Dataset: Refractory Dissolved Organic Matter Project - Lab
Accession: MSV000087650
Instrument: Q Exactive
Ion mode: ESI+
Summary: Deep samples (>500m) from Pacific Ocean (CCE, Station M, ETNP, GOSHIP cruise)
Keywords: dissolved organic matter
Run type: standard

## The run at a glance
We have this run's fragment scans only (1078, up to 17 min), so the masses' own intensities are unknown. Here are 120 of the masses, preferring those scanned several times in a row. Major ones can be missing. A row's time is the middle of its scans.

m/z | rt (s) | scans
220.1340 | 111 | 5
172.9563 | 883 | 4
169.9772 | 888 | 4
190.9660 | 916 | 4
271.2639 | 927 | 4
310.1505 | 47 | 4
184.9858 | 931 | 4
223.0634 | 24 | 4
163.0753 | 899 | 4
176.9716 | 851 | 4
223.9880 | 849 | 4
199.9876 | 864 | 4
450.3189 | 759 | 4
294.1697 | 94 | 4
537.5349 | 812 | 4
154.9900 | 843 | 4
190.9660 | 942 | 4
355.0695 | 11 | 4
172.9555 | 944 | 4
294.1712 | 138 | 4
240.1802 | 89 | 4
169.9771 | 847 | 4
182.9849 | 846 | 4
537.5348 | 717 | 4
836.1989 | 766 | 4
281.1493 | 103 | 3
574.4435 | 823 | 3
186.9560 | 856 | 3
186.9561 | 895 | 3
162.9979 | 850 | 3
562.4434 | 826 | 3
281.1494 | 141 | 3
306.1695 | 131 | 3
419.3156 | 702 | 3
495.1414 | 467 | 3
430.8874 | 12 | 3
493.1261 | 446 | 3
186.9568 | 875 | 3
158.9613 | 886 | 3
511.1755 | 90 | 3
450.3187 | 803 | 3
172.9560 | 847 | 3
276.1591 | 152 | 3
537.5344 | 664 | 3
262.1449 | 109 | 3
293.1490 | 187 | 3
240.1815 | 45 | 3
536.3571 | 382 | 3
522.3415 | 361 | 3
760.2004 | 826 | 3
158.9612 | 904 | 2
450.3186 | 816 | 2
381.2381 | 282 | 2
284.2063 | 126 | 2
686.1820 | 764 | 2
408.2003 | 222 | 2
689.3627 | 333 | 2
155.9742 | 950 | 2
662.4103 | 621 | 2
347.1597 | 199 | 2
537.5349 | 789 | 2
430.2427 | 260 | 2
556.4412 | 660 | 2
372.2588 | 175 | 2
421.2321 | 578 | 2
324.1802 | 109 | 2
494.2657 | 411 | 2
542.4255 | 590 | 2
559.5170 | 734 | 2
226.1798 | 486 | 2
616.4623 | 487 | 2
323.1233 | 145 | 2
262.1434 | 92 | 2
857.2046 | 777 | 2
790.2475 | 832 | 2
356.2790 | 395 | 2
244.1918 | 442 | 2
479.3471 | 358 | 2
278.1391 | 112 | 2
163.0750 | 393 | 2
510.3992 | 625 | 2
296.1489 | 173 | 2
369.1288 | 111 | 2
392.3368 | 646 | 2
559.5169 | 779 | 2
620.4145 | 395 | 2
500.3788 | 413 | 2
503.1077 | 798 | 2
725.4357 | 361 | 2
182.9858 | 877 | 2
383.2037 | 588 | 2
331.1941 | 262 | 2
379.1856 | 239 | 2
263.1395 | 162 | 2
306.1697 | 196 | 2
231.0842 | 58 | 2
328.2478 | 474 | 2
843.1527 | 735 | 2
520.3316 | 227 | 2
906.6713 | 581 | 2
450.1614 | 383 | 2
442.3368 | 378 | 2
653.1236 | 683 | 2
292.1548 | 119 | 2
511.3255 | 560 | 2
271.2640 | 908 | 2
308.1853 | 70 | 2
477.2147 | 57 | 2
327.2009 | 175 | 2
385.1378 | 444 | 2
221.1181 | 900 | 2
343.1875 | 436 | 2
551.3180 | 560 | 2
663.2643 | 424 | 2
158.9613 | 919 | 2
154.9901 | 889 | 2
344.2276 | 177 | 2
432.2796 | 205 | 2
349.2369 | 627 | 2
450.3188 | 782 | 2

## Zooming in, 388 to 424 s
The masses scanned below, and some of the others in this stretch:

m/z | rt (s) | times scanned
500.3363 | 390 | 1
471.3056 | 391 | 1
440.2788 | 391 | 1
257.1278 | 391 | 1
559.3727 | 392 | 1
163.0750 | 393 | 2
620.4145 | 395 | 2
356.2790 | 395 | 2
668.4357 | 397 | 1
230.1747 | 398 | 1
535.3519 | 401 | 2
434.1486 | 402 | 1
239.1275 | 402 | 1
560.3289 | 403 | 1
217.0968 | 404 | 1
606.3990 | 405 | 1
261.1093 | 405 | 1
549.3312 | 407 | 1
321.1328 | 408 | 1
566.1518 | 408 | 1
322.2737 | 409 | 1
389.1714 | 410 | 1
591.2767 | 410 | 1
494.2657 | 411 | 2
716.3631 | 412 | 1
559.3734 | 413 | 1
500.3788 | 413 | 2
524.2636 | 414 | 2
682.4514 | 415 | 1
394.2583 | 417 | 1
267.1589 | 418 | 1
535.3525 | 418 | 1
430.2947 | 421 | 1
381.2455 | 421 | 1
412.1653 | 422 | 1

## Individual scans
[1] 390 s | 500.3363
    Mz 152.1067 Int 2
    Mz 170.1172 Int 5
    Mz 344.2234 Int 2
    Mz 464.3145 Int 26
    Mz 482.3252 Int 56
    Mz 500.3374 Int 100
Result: The ion is C30H46NO5+.
Fragment ions:
152.1067: C9H14NO+
170.1172: C9H16NO2+
464.3145: C30H42NO3+
482.3252: C30H44NO4+
500.3374: C30H46NO5+ precursor

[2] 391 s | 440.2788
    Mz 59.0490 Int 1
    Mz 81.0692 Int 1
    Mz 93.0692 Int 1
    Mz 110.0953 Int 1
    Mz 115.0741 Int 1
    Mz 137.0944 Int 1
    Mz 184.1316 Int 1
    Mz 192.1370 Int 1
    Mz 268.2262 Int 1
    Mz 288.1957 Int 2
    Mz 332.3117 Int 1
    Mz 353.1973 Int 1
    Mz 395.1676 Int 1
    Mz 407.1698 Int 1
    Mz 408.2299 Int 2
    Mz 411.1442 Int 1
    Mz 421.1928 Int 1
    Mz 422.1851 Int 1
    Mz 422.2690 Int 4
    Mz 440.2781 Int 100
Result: Best ion formula, uncertain: C27H38NO4+.
Fragment ions:
59.0490: C3H7O+
81.0692: C6H9+
93.0692: C7H9+
110.0953: C7H12N+
115.0741: C6H11O2+
192.1370: C12H18NO+
268.2262: C16H30NO2+
288.1957: C18H26NO2+
353.1973: C22H27NO3+•
422.2690: C27H36NO3+
440.2781: C27H38NO4+ precursor

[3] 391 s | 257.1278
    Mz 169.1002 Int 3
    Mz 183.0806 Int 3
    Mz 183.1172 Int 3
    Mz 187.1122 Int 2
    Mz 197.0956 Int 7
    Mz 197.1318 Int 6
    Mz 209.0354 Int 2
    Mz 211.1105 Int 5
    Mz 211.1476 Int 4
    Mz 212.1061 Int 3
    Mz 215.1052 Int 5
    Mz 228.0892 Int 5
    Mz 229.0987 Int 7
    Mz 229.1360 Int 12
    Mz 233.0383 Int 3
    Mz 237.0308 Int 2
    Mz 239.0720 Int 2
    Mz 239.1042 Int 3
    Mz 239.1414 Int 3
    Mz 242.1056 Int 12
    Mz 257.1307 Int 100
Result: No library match. No confident formula. Losses from the precursor: CH3NO to 212.1061. Low-mass fragments fit 169.1002 C13H13+.

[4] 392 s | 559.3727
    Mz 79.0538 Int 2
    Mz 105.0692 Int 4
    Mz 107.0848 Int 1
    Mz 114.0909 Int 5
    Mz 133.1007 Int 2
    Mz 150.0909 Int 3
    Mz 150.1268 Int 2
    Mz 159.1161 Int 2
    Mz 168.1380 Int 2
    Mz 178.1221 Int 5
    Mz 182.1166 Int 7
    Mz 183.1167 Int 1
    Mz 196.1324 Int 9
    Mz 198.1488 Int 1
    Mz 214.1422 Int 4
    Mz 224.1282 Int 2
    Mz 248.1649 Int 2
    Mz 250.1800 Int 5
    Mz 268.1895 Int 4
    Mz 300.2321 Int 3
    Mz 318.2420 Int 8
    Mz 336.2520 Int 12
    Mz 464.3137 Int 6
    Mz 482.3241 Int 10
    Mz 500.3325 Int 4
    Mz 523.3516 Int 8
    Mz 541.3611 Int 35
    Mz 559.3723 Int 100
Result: The ion is C32H51N2O6+.
Fragment ions:
79.0538: C6H7+
105.0692: C8H9+
107.0848: C8H11+
114.0909: C6H12NO+
133.1007: C10H13+
150.0909: C9H12NO+
150.1268: C10H16N+
159.1161: C12H15+
168.1380: C10H18NO+
178.1221: C11H16NO+
182.1166: C10H16NO2+
196.1324: C11H18NO2+
214.1422: C11H20NO3+
224.1282: C12H18NO3+
250.1800: C15H24NO2+
268.1895: C15H26NO3+
300.2321: C20H30NO+
318.2420: C20H32NO2+
336.2520: C20H34NO3+
464.3137: C30H42NO3+
482.3241: C30H44NO4+
523.3516: C32H47N2O4+
541.3611: C32H49N2O5+
559.3723: C32H51N2O6+ precursor

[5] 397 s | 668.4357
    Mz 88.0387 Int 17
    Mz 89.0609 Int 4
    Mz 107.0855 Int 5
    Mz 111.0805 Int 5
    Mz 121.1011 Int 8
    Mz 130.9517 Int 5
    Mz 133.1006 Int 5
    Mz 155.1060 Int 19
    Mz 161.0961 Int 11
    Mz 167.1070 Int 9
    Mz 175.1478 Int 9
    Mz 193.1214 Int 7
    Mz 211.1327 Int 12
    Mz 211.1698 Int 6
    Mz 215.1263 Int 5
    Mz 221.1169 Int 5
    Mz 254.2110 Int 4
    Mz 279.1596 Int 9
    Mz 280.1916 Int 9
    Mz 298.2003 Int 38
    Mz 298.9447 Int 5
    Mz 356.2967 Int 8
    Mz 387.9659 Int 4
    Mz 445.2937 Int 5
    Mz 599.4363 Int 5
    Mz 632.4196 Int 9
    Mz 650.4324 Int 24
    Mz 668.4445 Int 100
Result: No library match. No confident formula. Low-mass fragments fit 155.1060 C9H15O2+, 133.1006 C10H13+, 121.1011 C9H13+, 111.0805 C7H11O+, 107.0855 C8H11+, 88.0387 C3H6NO2+.

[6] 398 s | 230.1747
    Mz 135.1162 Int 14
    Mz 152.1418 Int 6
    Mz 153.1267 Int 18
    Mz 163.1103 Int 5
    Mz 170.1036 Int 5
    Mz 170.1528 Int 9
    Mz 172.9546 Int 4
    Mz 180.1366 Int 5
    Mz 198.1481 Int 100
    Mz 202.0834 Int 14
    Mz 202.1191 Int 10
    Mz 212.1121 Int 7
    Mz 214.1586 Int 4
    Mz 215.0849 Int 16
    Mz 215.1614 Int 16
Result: The ion is C12H24NO3+.
Fragment ions:
135.1162: C10H15+
153.1267: C10H17O+
163.1103: C11H15O+
170.1528: C10H20NO+
198.1481: C11H20NO2+

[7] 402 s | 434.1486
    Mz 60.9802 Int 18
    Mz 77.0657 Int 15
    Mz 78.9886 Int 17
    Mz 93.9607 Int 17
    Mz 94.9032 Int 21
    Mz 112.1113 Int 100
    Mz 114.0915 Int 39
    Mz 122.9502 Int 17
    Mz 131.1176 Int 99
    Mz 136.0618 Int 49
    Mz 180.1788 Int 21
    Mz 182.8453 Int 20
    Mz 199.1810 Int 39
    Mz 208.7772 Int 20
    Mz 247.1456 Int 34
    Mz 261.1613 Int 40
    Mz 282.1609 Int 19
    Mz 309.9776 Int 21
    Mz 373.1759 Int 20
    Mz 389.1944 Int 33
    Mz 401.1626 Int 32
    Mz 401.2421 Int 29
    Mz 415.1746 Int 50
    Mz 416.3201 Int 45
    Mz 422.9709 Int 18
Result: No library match. No confident formula. Low-mass fragments fit 131.1176 C6H15N2O+, 114.0915 C6H12NO+, 112.1113 C7H14N+.

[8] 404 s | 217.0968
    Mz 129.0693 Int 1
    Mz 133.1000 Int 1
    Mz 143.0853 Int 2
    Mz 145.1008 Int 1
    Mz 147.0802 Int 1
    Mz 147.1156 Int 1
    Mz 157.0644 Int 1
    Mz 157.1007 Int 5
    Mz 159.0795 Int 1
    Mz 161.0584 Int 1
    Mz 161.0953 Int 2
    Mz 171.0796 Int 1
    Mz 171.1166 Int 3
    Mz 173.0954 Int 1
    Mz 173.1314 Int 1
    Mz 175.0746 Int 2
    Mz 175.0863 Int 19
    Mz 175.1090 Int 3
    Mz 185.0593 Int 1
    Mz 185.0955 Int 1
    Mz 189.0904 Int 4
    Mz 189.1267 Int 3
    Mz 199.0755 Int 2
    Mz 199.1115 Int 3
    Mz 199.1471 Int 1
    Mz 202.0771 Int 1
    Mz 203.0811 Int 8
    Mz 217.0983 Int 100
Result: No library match. Formula candidates: C12H13N2O2+, score 0.64. Assuming C12H13N2O2+: assigned product ions: 203.0811 C11H11N2O2+, 175.0863 C10H11N2O+, 175.0746 C11H11O2+, 161.0953 C11H13O+, 161.0584 C10H9O2+, 157.0644 C11H9O+, 147.0802 C10H11O+, 145.1008 C11H13+, 143.0853 C11H11+, 133.1000 C10H13+, 129.0693 C10H9+. Losses from the precursor: C2H2O to 175.0863.

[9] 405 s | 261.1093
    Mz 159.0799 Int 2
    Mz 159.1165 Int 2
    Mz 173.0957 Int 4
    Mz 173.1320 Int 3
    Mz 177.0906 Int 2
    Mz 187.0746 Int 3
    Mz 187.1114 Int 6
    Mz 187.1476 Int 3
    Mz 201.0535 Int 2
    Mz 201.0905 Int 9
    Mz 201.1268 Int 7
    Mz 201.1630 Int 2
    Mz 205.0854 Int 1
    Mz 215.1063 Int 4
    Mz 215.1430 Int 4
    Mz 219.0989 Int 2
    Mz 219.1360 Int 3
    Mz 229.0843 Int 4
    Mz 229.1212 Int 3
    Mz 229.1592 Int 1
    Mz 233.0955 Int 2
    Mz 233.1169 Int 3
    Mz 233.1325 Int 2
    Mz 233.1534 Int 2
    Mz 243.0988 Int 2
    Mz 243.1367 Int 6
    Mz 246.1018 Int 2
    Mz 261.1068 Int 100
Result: Best ion formula, uncertain: C13H18NaO4+. The call may need more than this one scan.

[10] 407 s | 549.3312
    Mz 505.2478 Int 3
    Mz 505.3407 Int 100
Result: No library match. Formula candidates: C33H45N2O5+, score 0.29. Losses from the precursor: CO2 to 505.3407.

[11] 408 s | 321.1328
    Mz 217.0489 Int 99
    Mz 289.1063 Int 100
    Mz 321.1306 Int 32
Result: C17H21O6+; most likely C17H20O6 as [M+H]+. No structure assigned.
Fragment ions:
217.0489: C12H9O4+
289.1063: C16H17O5+
321.1306: C17H21O6+ precursor

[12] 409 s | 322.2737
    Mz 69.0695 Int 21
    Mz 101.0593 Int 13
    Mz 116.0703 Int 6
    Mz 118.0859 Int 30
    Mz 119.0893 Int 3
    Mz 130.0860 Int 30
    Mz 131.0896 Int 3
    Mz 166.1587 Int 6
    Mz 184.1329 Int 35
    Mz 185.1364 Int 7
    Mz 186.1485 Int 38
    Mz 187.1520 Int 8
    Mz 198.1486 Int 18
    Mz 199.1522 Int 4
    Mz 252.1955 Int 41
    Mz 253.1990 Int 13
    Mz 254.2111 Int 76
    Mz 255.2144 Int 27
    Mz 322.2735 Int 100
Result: The ion is C20H36NO2+.
Fragment ions:
69.0695: C5H9+
101.0593: C5H9O2+
116.0703: C5H10NO2+
118.0859: C5H12NO2+
130.0860: C6H12NO2+
166.1587: C11H20N+
184.1329: C10H18NO2+
186.1485: C10H20NO2+
198.1486: C11H20NO2+
252.1955: C15H26NO2+
254.2111: C15H28NO2+
322.2735: C20H36NO2+ precursor

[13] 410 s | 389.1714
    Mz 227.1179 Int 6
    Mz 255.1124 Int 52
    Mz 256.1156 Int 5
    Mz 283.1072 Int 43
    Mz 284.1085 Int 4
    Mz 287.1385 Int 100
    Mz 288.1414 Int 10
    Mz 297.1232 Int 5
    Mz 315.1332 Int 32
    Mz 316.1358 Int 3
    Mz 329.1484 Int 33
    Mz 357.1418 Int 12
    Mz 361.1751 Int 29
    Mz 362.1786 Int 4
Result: C20H25N2O6+; most likely C20H24N2O6 as [M+H]+. No structure assigned.
Fragment ions:
227.1179: C14H15N2O+
255.1124: C15H15N2O2+
283.1072: C16H15N2O3+
287.1385: C16H19N2O3+
297.1232: C17H17N2O3+
315.1332: C17H19N2O4+
329.1484: C18H21N2O4+
361.1751: C19H25N2O5+

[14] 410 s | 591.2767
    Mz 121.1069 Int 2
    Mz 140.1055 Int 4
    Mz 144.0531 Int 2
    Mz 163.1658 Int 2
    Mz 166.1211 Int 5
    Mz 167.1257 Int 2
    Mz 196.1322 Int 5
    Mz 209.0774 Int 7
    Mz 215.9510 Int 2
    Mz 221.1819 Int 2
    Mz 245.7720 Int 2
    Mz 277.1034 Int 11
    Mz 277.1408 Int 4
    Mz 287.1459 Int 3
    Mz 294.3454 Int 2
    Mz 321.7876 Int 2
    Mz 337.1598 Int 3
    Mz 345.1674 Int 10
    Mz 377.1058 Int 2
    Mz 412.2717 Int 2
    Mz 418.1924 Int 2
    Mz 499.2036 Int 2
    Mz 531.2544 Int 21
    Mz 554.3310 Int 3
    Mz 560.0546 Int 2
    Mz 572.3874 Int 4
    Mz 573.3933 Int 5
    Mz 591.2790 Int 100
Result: Best ion formula, uncertain: C29H44NaO11+.
Fragment ions:
209.0774: C9H14NaO4+
277.1034: C13H18NaO5+
277.1408: C14H22NaO4+
287.1459: C12H24NaO6+
377.1058: C15H21O11+
531.2544: C27H40NaO9+
591.2790: C29H44NaO11+ precursor

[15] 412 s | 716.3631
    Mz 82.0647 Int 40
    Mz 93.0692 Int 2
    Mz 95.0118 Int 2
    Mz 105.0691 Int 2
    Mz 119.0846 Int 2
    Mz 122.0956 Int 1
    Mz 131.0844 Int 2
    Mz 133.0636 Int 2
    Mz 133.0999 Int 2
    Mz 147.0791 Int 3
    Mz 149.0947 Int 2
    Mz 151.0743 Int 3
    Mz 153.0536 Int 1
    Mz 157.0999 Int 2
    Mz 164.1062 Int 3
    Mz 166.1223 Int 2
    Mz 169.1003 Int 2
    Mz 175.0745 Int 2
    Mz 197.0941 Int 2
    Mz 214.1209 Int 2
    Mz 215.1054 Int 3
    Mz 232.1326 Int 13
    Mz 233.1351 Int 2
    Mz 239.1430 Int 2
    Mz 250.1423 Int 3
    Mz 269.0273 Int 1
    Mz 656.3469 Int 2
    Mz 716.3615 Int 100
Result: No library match. No confident formula. Low-mass fragments fit 164.1062 C10H14NO+, 82.0647 C5H8N+.

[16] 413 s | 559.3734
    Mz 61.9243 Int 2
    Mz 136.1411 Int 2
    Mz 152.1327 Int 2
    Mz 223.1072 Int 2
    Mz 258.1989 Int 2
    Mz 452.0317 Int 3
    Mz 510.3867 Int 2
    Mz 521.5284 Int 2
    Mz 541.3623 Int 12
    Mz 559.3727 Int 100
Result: Best ion formula, uncertain: C32H51N2O6+.

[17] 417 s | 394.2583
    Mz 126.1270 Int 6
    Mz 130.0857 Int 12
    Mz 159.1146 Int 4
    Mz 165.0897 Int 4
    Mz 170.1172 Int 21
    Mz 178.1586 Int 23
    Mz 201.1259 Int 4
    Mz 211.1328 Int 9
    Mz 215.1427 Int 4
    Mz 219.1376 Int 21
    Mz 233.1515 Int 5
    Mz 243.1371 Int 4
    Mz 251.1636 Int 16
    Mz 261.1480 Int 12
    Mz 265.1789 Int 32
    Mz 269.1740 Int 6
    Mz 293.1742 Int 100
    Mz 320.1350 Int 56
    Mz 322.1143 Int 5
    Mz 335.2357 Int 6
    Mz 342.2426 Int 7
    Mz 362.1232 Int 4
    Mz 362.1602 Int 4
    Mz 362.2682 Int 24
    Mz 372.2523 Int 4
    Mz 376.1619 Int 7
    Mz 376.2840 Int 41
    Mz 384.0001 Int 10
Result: The ion is C22H36NO5+.
Fragment ions:
126.1270: C8H16N+
130.0857: C6H12NO2+
165.0897: C10H13O2+
170.1172: C9H16NO2+
178.1586: C12H20N+
201.1259: C14H17O+
211.1328: C12H19O3+
219.1376: C14H19O2+
251.1636: C15H23O3+
261.1480: C16H21O3+
265.1789: C16H25O3+
269.1740: C15H25O4+
293.1742: C17H25O4+

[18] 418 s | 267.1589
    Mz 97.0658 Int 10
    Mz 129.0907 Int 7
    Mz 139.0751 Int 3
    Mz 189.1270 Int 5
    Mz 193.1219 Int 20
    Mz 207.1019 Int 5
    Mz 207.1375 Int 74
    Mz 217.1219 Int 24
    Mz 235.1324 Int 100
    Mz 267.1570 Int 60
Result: The ion is C15H23O4+.
Fragment ions:
129.0907: C7H13O2+
189.1270: C13H17O+
193.1219: C12H17O2+
207.1019: C12H15O3+
207.1375: C13H19O2+
217.1219: C14H17O2+
235.1324: C14H19O3+
267.1570: C15H23O4+ precursor

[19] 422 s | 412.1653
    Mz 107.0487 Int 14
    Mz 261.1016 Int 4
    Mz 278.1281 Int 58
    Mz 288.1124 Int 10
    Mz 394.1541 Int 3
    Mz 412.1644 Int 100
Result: Putatively Coelenteramide (C25H21N3O3, [M+H]+): OC(Cc1ccc(O)cc1)=Nc1ncc(-c2ccc(O)cc2)nc1Cc1ccccc1 Stereochemistry is not determined. Compound class: Benzenoids > Benzene and substituted derivatives.
Fragment ions:
107.0487: C7H7O+ hydroxybenzyl
261.1016: C17H13N2O+ (piece *c1ncc(-c2ccc(O)cc2)nc1Cc1ccccc1)
278.1281: C17H16N3O+
288.1124: C18H14N3O+
394.1541: C25H20N3O2+
412.1644: C25H22N3O3+ precursor

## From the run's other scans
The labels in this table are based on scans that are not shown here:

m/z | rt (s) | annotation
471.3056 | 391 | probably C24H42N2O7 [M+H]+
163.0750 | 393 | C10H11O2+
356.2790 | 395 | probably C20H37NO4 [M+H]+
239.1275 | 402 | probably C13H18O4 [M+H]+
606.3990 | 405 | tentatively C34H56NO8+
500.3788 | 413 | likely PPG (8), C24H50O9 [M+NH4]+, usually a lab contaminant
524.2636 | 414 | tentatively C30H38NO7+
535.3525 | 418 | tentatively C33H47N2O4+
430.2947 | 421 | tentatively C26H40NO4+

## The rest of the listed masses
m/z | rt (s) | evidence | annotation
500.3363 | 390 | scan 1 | C30H46NO5+
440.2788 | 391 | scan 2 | tentatively C27H38NO4+
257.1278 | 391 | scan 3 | unknown
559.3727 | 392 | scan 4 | C32H51N2O6+
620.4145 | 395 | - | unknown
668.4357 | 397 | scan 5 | unknown
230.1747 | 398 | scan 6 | C12H24NO3+
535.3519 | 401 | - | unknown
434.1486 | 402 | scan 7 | unknown
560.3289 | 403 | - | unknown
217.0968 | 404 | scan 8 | unknown
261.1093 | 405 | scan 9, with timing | probably [M+Na]+ of the molecule that gives 239.1275 (C13H18O4)
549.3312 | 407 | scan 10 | unknown
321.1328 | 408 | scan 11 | probably C17H20O6 [M+H]+
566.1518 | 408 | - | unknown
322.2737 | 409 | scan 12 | C20H36NO2+
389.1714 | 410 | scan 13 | probably C20H24N2O6 [M+H]+
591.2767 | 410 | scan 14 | tentatively C29H44NaO11+
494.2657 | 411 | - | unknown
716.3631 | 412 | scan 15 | unknown
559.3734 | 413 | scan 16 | tentatively C32H51N2O6+
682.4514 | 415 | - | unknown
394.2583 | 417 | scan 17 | C22H36NO5+
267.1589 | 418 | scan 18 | C15H23O4+
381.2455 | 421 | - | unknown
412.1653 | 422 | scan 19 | putatively Coelenteramide, C25H21N3O3 [M+H]+

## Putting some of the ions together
- At 402 s, 2 masses probably come from one molecule, C13H18O4: 239.1275 [M+H]+ and 261.1093 [M+Na]+.